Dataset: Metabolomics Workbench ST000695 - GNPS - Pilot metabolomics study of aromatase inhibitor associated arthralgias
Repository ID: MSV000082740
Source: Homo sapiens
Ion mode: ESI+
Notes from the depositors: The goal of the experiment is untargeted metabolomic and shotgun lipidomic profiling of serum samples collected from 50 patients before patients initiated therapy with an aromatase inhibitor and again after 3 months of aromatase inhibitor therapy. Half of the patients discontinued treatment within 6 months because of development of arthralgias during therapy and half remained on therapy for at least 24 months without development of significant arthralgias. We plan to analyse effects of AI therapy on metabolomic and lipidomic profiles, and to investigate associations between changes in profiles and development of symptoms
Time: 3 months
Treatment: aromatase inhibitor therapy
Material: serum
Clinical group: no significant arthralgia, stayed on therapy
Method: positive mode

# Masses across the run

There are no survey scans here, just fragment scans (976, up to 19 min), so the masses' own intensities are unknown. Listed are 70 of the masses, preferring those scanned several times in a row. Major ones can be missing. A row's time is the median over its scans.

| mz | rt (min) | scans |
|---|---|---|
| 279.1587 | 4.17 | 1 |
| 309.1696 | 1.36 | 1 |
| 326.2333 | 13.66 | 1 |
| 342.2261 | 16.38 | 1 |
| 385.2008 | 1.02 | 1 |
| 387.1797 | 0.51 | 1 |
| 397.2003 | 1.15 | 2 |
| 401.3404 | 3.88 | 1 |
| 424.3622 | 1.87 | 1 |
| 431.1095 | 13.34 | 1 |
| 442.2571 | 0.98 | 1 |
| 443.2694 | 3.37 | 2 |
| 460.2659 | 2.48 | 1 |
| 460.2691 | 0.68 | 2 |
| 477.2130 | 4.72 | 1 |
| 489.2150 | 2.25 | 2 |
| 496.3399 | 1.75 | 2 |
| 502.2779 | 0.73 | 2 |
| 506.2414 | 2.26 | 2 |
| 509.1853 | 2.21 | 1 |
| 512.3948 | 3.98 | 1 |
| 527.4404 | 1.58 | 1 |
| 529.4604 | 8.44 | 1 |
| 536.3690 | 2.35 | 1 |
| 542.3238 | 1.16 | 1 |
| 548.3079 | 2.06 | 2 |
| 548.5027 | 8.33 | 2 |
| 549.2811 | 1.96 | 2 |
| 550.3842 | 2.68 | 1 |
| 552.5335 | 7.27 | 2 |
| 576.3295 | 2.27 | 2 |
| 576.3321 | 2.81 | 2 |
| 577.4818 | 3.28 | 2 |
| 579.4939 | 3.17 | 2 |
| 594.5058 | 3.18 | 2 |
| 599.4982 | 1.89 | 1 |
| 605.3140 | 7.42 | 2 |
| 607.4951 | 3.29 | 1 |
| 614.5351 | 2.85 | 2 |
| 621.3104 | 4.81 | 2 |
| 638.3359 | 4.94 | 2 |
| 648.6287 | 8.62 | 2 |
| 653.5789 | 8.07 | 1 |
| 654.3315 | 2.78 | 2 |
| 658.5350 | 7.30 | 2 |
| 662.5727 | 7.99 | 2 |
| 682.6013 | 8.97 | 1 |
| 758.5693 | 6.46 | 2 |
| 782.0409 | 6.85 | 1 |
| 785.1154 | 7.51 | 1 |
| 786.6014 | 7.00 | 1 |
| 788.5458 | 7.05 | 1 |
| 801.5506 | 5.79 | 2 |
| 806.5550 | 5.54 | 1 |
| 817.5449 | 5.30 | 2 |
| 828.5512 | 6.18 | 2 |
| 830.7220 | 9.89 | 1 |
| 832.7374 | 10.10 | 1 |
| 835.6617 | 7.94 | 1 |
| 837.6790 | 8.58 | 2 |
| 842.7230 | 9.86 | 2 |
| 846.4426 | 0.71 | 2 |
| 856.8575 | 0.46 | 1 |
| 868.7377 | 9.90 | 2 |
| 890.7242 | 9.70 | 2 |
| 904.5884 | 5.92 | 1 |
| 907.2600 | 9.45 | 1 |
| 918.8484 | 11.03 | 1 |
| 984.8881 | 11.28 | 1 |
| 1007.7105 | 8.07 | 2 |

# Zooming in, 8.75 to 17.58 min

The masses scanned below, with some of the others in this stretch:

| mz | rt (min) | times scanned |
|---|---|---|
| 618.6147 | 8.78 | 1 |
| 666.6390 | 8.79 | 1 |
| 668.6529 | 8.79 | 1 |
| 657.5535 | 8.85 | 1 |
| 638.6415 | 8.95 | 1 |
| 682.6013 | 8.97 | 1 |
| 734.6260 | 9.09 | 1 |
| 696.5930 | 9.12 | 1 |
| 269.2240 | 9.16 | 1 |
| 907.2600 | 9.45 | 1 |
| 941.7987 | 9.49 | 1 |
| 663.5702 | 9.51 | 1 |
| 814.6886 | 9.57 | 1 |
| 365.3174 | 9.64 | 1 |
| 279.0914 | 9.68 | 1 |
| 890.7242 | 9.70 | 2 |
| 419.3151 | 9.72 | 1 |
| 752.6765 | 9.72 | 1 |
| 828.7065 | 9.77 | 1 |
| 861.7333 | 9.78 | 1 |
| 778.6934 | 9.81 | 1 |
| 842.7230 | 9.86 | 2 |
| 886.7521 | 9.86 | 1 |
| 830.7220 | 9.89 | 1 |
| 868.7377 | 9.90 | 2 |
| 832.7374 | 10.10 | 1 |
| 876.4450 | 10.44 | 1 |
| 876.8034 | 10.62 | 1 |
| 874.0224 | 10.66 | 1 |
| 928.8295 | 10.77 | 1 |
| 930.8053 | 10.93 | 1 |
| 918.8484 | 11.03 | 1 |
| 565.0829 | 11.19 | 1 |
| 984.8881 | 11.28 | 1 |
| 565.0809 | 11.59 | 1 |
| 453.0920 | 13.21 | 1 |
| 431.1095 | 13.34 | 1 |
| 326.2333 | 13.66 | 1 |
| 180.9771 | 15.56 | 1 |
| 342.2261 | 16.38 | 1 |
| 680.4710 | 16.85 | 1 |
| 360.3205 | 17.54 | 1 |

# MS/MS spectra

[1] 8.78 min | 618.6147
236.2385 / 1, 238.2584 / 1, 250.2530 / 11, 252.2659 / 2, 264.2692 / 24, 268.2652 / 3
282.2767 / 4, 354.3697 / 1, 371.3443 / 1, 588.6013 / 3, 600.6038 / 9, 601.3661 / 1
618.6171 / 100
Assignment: Cer 41:1;O2, C41H81NO3, [M+H-H2O]+; ceramide by its class-specific fragments.
Assigned peaks:
250.2530 C17H32N+
264.2692 C18H34N+
268.2652 C17H34NO+
618.6171 C41H80NO2+ (precursor)

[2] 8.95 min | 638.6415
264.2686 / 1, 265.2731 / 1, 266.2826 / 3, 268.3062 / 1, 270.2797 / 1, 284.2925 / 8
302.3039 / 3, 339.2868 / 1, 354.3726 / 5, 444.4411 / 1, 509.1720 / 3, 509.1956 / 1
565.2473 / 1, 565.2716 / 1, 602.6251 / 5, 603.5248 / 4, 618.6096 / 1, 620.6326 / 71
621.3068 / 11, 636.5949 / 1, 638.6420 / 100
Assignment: Likely formula C41H83NO3 ([M+H]+, ion C41H84NO3+). Confidence 0.98. Likely class: Sphingolipids.
Assigned peaks:
302.3039 C18H40NO2+
354.3726 C23H48NO+
602.6251 C41H80NO+ loss of 2 H2O
620.6326 C41H82NO2+ loss of H2O
638.6420 C41H84NO3+ (precursor)

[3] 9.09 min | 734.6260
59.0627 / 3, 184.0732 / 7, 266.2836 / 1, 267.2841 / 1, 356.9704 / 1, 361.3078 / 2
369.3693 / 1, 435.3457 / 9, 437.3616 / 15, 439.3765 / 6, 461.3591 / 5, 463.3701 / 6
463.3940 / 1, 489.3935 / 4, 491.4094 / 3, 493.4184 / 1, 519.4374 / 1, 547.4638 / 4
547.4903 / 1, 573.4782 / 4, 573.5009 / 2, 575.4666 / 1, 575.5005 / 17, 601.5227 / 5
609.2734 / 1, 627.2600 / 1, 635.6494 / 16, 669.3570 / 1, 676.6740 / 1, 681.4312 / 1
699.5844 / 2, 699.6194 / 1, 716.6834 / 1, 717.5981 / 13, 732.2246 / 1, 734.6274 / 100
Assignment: Formula only (level 4): ion C45H84NO6+; adduct uncertain.
Assigned peaks:
266.2836 C18H36N+
435.3457 C27H47O4+
437.3616 C27H49O4+
439.3765 C27H51O4+
489.3935 C31H53O4+
491.4094 C31H55O4+
547.4903 C32H67O6+
575.4666 C36H63O5+
575.5005 C37H67O4+
601.5227 C39H69O4+
734.6274 C45H84NO6+ (precursor)

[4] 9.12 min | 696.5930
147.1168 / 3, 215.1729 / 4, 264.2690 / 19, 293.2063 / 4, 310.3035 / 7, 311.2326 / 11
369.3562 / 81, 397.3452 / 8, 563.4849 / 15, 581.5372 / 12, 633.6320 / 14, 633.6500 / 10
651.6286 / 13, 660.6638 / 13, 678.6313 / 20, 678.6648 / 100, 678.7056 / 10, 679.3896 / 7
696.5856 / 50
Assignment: Ion formula C45H78NO4+; adduct and structure open. This scan alone may not settle the call.

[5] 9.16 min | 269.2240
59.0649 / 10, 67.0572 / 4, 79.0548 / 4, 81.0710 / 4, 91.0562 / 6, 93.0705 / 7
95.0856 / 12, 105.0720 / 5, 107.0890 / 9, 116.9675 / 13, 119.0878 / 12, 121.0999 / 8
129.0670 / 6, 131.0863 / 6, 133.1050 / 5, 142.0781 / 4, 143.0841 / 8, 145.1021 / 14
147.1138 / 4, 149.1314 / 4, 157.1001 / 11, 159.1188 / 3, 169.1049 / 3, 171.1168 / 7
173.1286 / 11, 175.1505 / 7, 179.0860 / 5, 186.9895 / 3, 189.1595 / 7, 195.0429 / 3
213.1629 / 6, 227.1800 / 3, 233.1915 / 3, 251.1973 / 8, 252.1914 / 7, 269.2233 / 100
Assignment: Neutral losses: C4H8 to 213.1629. By mass alone: 95.0856 C7H11+, 93.0705 C7H9+, 81.0710 C6H9+, 79.0548 C6H7+. Formula: undetermined. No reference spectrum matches.

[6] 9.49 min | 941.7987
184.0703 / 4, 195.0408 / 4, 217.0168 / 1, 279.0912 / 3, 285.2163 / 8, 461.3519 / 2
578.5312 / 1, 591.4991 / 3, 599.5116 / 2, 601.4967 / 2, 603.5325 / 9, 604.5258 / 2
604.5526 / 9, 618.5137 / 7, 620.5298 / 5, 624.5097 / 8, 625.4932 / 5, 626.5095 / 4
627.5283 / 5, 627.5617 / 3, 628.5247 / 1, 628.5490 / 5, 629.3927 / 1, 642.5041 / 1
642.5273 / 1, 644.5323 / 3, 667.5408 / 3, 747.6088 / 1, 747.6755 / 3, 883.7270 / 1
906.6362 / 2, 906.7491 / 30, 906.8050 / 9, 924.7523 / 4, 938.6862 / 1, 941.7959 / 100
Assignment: Tentative composition C59H106NO7+. What was isolated is the M+1 isotope of that ion. Confidence 0.62.

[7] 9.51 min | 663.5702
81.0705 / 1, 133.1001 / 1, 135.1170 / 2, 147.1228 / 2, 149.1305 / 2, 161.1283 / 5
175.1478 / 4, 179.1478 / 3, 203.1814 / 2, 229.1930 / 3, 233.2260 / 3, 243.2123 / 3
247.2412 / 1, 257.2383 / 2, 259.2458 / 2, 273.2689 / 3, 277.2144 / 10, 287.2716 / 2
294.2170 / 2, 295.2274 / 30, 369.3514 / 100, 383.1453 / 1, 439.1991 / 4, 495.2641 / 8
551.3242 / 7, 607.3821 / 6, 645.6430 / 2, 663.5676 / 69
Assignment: Ion formula C45H75O3+; adduct and structure open. This ion alone may not settle the call. Confidence 0.93.
Assigned peaks:
295.2274 C18H31O3+
369.3514 C27H45+
663.5676 C45H75O3+ (precursor)

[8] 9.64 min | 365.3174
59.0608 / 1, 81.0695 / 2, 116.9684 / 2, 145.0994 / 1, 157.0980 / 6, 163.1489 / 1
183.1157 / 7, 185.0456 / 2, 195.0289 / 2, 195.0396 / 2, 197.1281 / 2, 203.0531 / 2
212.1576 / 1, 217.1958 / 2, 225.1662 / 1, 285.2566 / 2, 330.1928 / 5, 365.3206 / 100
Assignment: By mass alone: 163.1489 C12H19+, 59.0608 C2H7N2+. Formula: undetermined. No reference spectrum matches.

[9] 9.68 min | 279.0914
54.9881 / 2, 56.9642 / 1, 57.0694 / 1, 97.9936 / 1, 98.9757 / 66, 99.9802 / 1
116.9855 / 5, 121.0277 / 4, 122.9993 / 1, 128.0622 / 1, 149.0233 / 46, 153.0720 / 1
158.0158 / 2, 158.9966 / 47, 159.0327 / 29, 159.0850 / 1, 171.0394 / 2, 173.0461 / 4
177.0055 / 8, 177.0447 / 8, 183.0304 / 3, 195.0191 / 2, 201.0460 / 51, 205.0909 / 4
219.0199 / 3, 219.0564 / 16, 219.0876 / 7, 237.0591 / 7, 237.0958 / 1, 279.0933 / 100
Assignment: Reads as metal adduct ion. Confidence 0.56.

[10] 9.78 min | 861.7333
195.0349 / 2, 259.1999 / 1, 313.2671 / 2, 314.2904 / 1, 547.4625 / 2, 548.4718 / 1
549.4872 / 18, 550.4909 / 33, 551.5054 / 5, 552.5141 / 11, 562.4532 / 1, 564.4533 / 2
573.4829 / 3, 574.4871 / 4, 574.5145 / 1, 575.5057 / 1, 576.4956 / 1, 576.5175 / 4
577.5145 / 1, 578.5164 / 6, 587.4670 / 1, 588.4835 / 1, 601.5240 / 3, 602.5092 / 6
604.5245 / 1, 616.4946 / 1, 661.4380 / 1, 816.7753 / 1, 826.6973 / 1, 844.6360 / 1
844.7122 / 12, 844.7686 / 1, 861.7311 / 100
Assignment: Ion formula C53H98NO7+; adduct and structure open. Confidence 0.94. Likely class: Glycerolipids. What was isolated is the M+1 isotope of that ion.

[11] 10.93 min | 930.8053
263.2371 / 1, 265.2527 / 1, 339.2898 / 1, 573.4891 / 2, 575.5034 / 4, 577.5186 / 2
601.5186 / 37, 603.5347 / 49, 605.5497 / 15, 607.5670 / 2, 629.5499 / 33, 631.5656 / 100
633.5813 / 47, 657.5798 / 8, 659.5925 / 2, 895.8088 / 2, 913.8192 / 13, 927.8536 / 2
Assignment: Tentative composition C56H109NNaO7+. This ion alone may not settle the call. Confidence 0.81.
Assigned peaks:
601.5186 C37H70NaO4+
629.5499 C39H74NaO4+
657.5798 C41H78NaO4+

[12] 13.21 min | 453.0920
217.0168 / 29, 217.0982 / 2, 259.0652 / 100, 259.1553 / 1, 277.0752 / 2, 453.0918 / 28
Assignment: Candidate ion formulas, none certain: C18H23NaO10P+ 0.15. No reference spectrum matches.

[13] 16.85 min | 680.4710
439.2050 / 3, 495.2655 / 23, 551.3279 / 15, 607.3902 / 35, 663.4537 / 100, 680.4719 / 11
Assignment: Candidate ion formulas, none certain: C35H70NO9S+ 0.11. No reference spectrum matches.

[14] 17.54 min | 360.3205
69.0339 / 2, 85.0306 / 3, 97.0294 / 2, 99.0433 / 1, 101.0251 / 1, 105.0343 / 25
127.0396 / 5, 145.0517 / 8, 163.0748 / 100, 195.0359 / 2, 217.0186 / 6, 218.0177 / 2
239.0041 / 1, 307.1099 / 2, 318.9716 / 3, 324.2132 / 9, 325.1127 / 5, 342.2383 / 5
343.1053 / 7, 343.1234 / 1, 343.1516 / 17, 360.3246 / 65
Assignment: Candidate ion formulas, none certain: C19H42N3O3+ 0.13. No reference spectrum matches.

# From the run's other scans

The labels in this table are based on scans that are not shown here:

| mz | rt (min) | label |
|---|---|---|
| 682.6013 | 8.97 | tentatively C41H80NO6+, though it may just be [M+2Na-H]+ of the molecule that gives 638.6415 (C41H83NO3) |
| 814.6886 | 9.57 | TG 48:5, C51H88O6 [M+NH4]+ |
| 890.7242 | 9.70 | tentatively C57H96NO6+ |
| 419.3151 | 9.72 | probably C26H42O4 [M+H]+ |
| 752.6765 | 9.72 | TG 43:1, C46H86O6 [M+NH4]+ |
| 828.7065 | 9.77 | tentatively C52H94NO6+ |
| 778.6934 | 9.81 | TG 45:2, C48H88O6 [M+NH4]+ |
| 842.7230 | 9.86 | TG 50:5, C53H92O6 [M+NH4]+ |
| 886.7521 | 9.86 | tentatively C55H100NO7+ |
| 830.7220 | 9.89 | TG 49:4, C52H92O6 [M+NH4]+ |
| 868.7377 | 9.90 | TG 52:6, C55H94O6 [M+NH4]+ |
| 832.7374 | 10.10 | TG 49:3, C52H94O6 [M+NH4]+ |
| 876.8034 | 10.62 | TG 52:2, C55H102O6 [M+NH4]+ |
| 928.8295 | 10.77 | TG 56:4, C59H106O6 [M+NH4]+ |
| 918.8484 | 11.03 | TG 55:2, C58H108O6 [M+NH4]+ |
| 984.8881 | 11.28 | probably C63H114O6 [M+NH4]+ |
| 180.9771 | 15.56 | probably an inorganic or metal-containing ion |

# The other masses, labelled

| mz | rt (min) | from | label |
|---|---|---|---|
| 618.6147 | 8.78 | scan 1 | Cer 41:1;O2, C41H81NO3 [M+H-H2O]+ |
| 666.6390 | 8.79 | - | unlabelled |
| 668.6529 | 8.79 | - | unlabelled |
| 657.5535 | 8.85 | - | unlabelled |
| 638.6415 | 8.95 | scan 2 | probably C41H83NO3 [M+H]+ |
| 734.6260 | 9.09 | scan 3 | C45H84NO6+ |
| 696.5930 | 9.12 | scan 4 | probably C45H78NO4+ |
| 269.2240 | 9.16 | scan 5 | unlabelled |
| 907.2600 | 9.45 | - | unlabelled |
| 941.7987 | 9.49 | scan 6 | perhaps an isotope peak of C59H106NO7+ |
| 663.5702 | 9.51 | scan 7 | probably C45H75O3+ |
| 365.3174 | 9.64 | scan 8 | unlabelled |
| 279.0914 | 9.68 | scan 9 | probably a metal adduct ion |
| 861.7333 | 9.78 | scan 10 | perhaps an isotope peak of C53H98NO7+ |
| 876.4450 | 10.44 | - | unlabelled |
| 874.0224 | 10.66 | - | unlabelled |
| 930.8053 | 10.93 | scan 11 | tentatively C56H109NNaO7+ |
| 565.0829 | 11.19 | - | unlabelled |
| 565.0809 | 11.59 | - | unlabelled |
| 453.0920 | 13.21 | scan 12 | unlabelled |
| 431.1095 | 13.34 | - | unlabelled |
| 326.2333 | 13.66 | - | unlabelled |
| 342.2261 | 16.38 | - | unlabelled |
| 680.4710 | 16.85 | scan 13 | unlabelled |
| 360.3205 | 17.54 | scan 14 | unlabelled |